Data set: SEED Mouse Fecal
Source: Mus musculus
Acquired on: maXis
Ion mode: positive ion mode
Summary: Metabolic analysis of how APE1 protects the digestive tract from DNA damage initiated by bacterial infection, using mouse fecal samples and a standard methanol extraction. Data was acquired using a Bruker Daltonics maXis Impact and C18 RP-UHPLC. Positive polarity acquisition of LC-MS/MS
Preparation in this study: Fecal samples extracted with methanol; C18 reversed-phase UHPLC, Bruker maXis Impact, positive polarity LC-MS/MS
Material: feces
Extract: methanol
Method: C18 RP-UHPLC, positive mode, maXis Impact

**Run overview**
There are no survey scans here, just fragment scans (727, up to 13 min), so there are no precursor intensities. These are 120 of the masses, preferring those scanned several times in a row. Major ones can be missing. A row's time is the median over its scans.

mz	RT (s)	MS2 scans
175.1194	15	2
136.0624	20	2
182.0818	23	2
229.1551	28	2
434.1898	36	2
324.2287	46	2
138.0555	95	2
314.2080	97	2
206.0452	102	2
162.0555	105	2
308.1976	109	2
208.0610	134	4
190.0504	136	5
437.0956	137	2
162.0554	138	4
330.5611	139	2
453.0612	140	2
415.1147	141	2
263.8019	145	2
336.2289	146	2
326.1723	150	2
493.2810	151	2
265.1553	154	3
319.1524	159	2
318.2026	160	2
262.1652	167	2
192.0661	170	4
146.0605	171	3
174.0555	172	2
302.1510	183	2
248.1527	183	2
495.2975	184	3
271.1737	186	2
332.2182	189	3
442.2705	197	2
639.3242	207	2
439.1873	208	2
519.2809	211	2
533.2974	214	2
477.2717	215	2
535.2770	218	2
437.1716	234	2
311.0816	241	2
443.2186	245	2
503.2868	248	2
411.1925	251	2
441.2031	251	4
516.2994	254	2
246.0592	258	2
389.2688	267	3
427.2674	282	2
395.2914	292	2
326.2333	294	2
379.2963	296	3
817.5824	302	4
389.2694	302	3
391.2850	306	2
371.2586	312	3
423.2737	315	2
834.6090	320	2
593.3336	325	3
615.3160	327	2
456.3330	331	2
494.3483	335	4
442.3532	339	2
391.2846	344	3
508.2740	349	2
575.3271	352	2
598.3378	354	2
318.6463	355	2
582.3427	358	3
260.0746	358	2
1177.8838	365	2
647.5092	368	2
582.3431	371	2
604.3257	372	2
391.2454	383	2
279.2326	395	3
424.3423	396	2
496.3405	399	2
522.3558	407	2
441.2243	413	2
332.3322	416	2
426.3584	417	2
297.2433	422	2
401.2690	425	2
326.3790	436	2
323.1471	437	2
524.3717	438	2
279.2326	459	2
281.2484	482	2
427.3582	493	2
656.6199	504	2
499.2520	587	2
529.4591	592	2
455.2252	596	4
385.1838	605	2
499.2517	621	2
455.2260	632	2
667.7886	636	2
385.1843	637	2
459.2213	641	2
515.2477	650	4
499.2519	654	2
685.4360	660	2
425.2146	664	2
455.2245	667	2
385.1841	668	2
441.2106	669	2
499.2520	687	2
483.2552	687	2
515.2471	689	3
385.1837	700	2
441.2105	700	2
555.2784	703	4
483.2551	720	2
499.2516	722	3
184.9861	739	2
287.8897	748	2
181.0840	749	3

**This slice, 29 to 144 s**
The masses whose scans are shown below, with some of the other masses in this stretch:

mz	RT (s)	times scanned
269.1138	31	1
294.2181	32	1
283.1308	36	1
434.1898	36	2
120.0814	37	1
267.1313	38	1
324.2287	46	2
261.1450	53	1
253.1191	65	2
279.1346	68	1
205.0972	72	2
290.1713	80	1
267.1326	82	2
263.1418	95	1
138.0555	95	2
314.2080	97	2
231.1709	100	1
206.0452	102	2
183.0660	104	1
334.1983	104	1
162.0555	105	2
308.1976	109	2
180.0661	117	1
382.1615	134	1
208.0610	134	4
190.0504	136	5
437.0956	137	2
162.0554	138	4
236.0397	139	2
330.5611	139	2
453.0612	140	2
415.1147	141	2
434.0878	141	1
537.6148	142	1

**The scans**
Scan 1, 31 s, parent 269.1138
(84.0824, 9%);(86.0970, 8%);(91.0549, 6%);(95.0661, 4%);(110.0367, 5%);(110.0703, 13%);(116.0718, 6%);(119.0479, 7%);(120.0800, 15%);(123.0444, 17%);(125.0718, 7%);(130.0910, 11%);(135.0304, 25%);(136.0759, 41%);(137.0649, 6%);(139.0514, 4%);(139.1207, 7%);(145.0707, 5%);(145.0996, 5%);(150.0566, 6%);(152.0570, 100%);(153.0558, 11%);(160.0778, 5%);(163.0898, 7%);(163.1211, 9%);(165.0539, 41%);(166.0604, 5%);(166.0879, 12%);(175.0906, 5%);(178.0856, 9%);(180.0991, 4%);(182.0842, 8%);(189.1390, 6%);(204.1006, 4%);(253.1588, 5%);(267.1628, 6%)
Tentatively Ser-Tyr, NC(CO)C(=O)NC(Cc1ccc(O)cc1)C(=O)O or a related isomer (C12H16N2O5, [M+H]+). This scan alone may not settle the call.
Annotated peaks: 86.0970 C5H12N+; 91.0549 C7H7+; 116.0718 C5H10NO2+; 123.0444 C7H7O2+; 125.0718 C6H9N2O+; 136.0759 C8H10NO+; 152.0570 C4H10NO5+; 153.0558 C8H9O3+; 166.0879 C9H12NO2+

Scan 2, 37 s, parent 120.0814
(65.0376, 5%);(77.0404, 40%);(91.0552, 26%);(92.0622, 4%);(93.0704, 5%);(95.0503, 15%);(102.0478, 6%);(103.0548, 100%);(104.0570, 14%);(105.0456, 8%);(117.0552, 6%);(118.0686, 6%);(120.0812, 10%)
The ion is C8H10N+. This scan alone may not settle the call.
Annotated peaks: 91.0552 C7H7+; 93.0704 C7H9+; 103.0548 C8H7+; 120.0812 C8H10N+ precursor

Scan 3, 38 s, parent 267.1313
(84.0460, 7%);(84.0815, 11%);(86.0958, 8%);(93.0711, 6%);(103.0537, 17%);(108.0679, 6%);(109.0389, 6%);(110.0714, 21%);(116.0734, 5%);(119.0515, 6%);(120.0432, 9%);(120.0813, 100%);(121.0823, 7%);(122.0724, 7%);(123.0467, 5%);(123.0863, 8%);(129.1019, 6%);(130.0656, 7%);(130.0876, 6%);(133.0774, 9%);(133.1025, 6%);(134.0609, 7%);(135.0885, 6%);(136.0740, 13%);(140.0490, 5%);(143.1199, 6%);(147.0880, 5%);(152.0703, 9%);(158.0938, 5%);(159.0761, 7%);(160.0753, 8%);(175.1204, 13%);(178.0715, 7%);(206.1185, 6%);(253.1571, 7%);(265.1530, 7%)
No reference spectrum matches. No formula scored well. Fragments with one fitting formula: 110.0714 C5H8N3+, 84.0815 C5H10N+.

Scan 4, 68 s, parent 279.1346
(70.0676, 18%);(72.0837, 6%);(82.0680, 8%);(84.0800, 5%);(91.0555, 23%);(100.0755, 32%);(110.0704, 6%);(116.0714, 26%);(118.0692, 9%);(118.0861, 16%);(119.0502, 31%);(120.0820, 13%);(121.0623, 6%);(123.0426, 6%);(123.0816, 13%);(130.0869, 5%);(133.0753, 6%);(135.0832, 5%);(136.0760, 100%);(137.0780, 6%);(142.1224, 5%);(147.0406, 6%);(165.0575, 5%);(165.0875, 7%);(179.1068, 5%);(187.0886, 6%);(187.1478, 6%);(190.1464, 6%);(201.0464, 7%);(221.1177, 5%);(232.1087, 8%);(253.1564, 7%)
Tentatively tyrosyl-proline, NC(Cc1ccc(O)cc1)C(=O)N1CCCC1C(=O)O or a related isomer (C14H18N2O4, [M+H]+).
Annotated peaks: 91.0555 C7H7+; 100.0755 C5H10NO+; 116.0714 C5H10NO2+; 118.0861 C5H12NO2+; 119.0502 C8H7O+; 120.0820 C8H10N+; 121.0623 C3H9N2O3+; 123.0816 C8H11O+; 130.0869 C6H12NO2+; 136.0760 C8H10NO+; 142.1224 C8H16NO+; 147.0406 C4H7N2O4+; 165.0875 C5H13N2O4+; 179.1068 C11H15O2+; 221.1177 C13H17O3+

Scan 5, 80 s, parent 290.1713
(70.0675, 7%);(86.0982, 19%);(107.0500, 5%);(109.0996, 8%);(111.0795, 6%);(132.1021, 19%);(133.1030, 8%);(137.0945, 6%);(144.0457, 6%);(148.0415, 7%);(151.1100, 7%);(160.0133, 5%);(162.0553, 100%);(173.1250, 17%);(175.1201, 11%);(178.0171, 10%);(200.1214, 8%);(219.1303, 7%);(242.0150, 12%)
Ion C12H24N3O5+, likely [M+H]+ of C12H23N3O5; structure open. This scan alone may not settle the call.
Annotated peaks: 107.0500 C7H7O+; 132.1021 C6H14NO2+; 144.0457 C9H6NO+; 162.0553 C9H8NO2+

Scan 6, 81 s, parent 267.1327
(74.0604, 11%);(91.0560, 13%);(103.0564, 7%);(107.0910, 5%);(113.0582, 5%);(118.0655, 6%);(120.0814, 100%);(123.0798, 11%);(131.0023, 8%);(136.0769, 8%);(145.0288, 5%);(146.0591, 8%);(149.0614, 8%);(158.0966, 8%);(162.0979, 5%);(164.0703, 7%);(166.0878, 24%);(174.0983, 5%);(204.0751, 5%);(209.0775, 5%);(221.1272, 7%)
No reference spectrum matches. No formula scored well. Fragments with one fitting formula: 158.0966 C11H12N+, 120.0814 C8H10N+, 118.0655 C8H8N+, 74.0604 C3H8NO+.

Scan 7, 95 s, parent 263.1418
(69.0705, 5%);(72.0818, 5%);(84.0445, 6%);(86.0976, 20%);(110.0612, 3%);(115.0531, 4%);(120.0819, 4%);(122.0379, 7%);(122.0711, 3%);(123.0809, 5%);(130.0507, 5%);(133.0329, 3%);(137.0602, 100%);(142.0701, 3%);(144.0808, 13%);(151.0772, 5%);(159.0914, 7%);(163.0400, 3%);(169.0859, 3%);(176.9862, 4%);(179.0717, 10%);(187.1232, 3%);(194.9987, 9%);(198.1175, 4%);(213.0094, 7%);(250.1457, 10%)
Ion C11H23N2O3S+, likely [M+H]+ of C11H22N2O3S; structure open. This scan alone may not settle the call.
Annotated peaks: 69.0705 C5H9+; 72.0818 C4H10N+; 84.0445 C4H6NO+; 86.0976 C5H12N+; 120.0819 C8H10N+; 123.0809 C8H11O+; 130.0507 C5H8NO3+; 137.0602 C8H9O2+; 144.0808 C10H10N+; 159.0914 C10H11N2+

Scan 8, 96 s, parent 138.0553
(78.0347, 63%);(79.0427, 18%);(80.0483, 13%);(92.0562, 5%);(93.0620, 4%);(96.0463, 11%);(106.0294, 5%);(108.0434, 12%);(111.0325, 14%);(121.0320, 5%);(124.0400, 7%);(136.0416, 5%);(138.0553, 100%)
The ion is C7H8NO2+.
Annotated peaks: 78.0347 C5H4N+; 79.0427 C5H5N+•; 106.0294 C6H4NO+; 111.0325 C5H5NO2+•; 124.0400 C6H6NO2+; 138.0553 C7H8NO2+ precursor

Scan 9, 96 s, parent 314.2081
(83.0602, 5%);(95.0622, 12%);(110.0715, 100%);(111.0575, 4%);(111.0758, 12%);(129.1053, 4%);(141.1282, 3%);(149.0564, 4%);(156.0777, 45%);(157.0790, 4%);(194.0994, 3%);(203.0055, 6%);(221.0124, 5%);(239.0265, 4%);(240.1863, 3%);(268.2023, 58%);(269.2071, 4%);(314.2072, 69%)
The ion is C15H28N3O4+.
Annotated peaks: 83.0602 C4H7N2+; 110.0715 C5H8N3+; 156.0777 C6H10N3O2+; 268.2023 C14H26N3O2+; 314.2072 C15H28N3O4+ precursor

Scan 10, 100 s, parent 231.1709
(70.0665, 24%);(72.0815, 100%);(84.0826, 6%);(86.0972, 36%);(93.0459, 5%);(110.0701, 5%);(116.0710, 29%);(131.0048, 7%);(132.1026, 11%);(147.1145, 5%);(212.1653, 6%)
Ion C11H23N2O3+, likely [M+H]+ of C11H22N2O3; structure open.
Annotated peaks: 72.0815 C4H10N+; 86.0972 C5H12N+; 93.0459 C5H5N2+; 116.0710 C5H10NO2+; 132.1026 C6H14NO2+

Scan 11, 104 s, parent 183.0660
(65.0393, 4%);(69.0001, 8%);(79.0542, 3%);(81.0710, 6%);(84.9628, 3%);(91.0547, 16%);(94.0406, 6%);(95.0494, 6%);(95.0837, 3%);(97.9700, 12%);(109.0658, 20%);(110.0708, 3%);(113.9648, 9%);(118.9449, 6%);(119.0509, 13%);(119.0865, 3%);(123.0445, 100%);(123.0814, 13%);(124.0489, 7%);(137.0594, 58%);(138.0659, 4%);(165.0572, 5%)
Tentative composition C9H11O4+. Another ion of the same compound would help confirm this.
Annotated peaks: 81.0710 C6H9+; 91.0547 C7H7+; 95.0494 C6H7O+; 109.0658 C7H9O+; 123.0445 C7H7O2+; 137.0594 C8H9O2+

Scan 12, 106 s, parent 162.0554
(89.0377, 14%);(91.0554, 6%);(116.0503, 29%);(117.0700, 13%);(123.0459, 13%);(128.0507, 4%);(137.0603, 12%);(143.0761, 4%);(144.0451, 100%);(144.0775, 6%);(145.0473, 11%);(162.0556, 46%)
Ion C9H8NO2+, likely [M+H]+ of C9H7NO2; structure open. This scan alone may not settle the call.
Annotated peaks: 91.0554 C7H7+; 116.0503 C8H6N+; 144.0451 C9H6NO+; 162.0556 C9H8NO2+ precursor
Chance of each structure for C9H7NO2 [M+H]+: 2,8-Quinolinediol, O=c1ccc2cccc(O)c2[nH]1 0.07; quinoline-2,6-diol, Oc1ccc2nc(O)ccc2c1 0.07; 2,4-Quinolinediol, Oc1cc(O)c2ccccc2n1 0.05; 1,5-isoquinolinediol, O=c1[nH]ccc2c(O)cccc12 0.05; 7-hydroxy-1H-quinolin-2-one, O=c1ccc2ccc(O)cc2[nH]1 0.03; not listed 0.73

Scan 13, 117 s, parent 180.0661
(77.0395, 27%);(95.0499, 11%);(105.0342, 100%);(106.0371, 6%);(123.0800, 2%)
The ion is C9H10NO3+.
Annotated peaks: 77.0395 C6H5+; 95.0499 C6H7O+; 105.0342 C7H5O+

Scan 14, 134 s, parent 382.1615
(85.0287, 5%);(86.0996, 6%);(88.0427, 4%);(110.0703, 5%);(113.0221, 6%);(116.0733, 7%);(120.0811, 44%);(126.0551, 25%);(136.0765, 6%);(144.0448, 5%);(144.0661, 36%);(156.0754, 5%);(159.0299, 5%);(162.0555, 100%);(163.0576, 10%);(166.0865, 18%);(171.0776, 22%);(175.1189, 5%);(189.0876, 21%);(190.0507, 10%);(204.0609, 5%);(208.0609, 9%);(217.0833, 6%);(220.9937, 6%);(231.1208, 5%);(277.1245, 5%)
Tentatively Glu-Ser-Phe, NC(CCC(=O)O)C(=O)NC(CO)C(=O)NC(Cc1ccccc1)C(=O)O or a related isomer (C17H23N3O7, [M+H]+).
Annotated peaks: 85.0287 C4H5O2+; 120.0811 C8H10N+; 126.0551 C6H8NO2+; 136.0765 C8H10NO+; 144.0448 C9H6NO+; 144.0661 C6H10NO3+; 159.0299 C6H7O5+; 162.0555 C9H8NO2+; 166.0865 C9H12NO2+; 171.0776 C7H11N2O3+; 189.0876 C7H13N2O4+; 190.0507 C10H8NO3+; 208.0609 C10H10NO4+; 217.0833 C8H13N2O5+

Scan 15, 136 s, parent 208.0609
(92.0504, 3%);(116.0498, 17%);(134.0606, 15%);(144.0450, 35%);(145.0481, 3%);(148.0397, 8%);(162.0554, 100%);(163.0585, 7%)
The ion is C10H10NO4+.
Annotated peaks: 116.0498 C8H6N+; 134.0606 C8H8NO+; 144.0450 C9H6NO+; 148.0397 C8H6NO2+; 162.0554 C9H8NO2+

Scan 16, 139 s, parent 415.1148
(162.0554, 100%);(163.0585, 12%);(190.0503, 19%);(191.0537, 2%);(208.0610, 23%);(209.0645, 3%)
The ion is C20H19N2O8+.
Annotated peaks: 162.0554 C9H8NO2+; 190.0503 C10H8NO3+; 208.0610 C10H10NO4+
Chance of each structure for C10H9NO4 [2M+H]+: 2-(6-hydroxy-2-oxo-1,3-dihydroindol-3-yl)acetic acid, O=C(O)CC1C(=O)Nc2cc(O)ccc21 0.29; 2-(5-hydroxy-2-oxo-1,3-dihydroindol-3-yl)acetic acid, O=C(O)CC1C(=O)Nc2ccc(O)cc21 (in silico) 0.07; 2-(7-hydroxy-2-oxo-1,3-dihydroindol-3-yl)acetic acid, O=C(O)CC1C(=O)Nc2c(O)cccc21 0.03; 8-hydroxy-2-oxo-3,4-dihydro-1H-quinoline-4-carboxylic acid, O=C1CC(C(=O)O)c2cccc(O)c2N1 0.03; not listed 0.58

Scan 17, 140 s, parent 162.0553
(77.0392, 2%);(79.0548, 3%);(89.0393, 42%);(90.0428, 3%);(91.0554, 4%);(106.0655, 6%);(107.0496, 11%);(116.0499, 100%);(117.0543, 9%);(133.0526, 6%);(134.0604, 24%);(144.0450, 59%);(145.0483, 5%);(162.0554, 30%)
The ion is C9H8NO2+.
Annotated peaks: 89.0393 C7H5+; 106.0655 C7H8N+; 107.0496 C7H7O+; 116.0499 C8H6N+; 134.0604 C8H8NO+; 144.0450 C9H6NO+; 162.0554 C9H8NO2+ precursor

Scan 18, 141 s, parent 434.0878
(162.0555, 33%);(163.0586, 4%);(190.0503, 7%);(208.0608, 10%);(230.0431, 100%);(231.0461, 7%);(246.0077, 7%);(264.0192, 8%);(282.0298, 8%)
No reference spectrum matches. Candidate ion formulas, none certain: C15H20N3O10S+ 0.47.

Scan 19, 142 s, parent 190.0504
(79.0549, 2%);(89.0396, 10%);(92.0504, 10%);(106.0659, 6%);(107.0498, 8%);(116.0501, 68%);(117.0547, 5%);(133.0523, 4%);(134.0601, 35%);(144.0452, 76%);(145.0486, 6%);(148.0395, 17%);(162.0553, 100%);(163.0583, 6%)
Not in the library, but it fragments like 3-Cyano-7-hydroxycoumarin (N#Cc1cc2ccc(O)cc2oc1=O) offset by +2.0157 = +H2. Likely C10H7NO3, observed as [M+H]+. Likely change: two more hydrogens (a reduced form). The scaffold is a hypothesis.
Annotated peaks: 89.0396 C7H5+; 106.0659 C7H8N+; 107.0498 C7H7O+; 116.0501 C8H6N+; 134.0601 C8H8NO+; 144.0452 C9H6NO+; 162.0553 C9H8NO2+

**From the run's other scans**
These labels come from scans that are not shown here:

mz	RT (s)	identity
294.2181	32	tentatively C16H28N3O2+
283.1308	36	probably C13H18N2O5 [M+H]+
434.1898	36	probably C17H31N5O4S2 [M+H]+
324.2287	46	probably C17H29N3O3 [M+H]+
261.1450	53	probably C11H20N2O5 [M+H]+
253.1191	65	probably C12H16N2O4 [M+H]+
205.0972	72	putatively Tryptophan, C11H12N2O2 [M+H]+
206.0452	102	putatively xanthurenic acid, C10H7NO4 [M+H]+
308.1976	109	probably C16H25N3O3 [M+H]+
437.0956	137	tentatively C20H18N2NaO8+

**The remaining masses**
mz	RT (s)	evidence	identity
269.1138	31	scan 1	tentatively Ser-Tyr or an isomer, C12H16N2O5 [M+H]+
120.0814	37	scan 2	probably C8H10N+
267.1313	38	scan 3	no label
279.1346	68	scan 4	tentatively tyrosyl-proline or an isomer, C14H18N2O4 [M+H]+
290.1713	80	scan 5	probably C12H23N3O5 [M+H]+
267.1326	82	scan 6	no label
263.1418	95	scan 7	probably C11H22N2O3S [M+H]+
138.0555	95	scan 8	C7H8NO2+
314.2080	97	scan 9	C15H28N3O4+
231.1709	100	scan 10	probably C11H22N2O3 [M+H]+
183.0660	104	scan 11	tentatively C9H11O4+
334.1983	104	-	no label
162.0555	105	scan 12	probably C9H7NO2 [M+H]+
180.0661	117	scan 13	C9H10NO3+
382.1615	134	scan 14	tentatively Glu-Ser-Phe or an isomer, C17H23N3O7 [M+H]+
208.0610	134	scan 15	C10H10NO4+
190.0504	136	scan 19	probably C10H7NO3 [M+H]+
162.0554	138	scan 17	C9H8NO2+
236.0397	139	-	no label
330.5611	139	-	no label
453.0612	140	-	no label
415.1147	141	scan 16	C20H19N2O8+
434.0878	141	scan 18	no label
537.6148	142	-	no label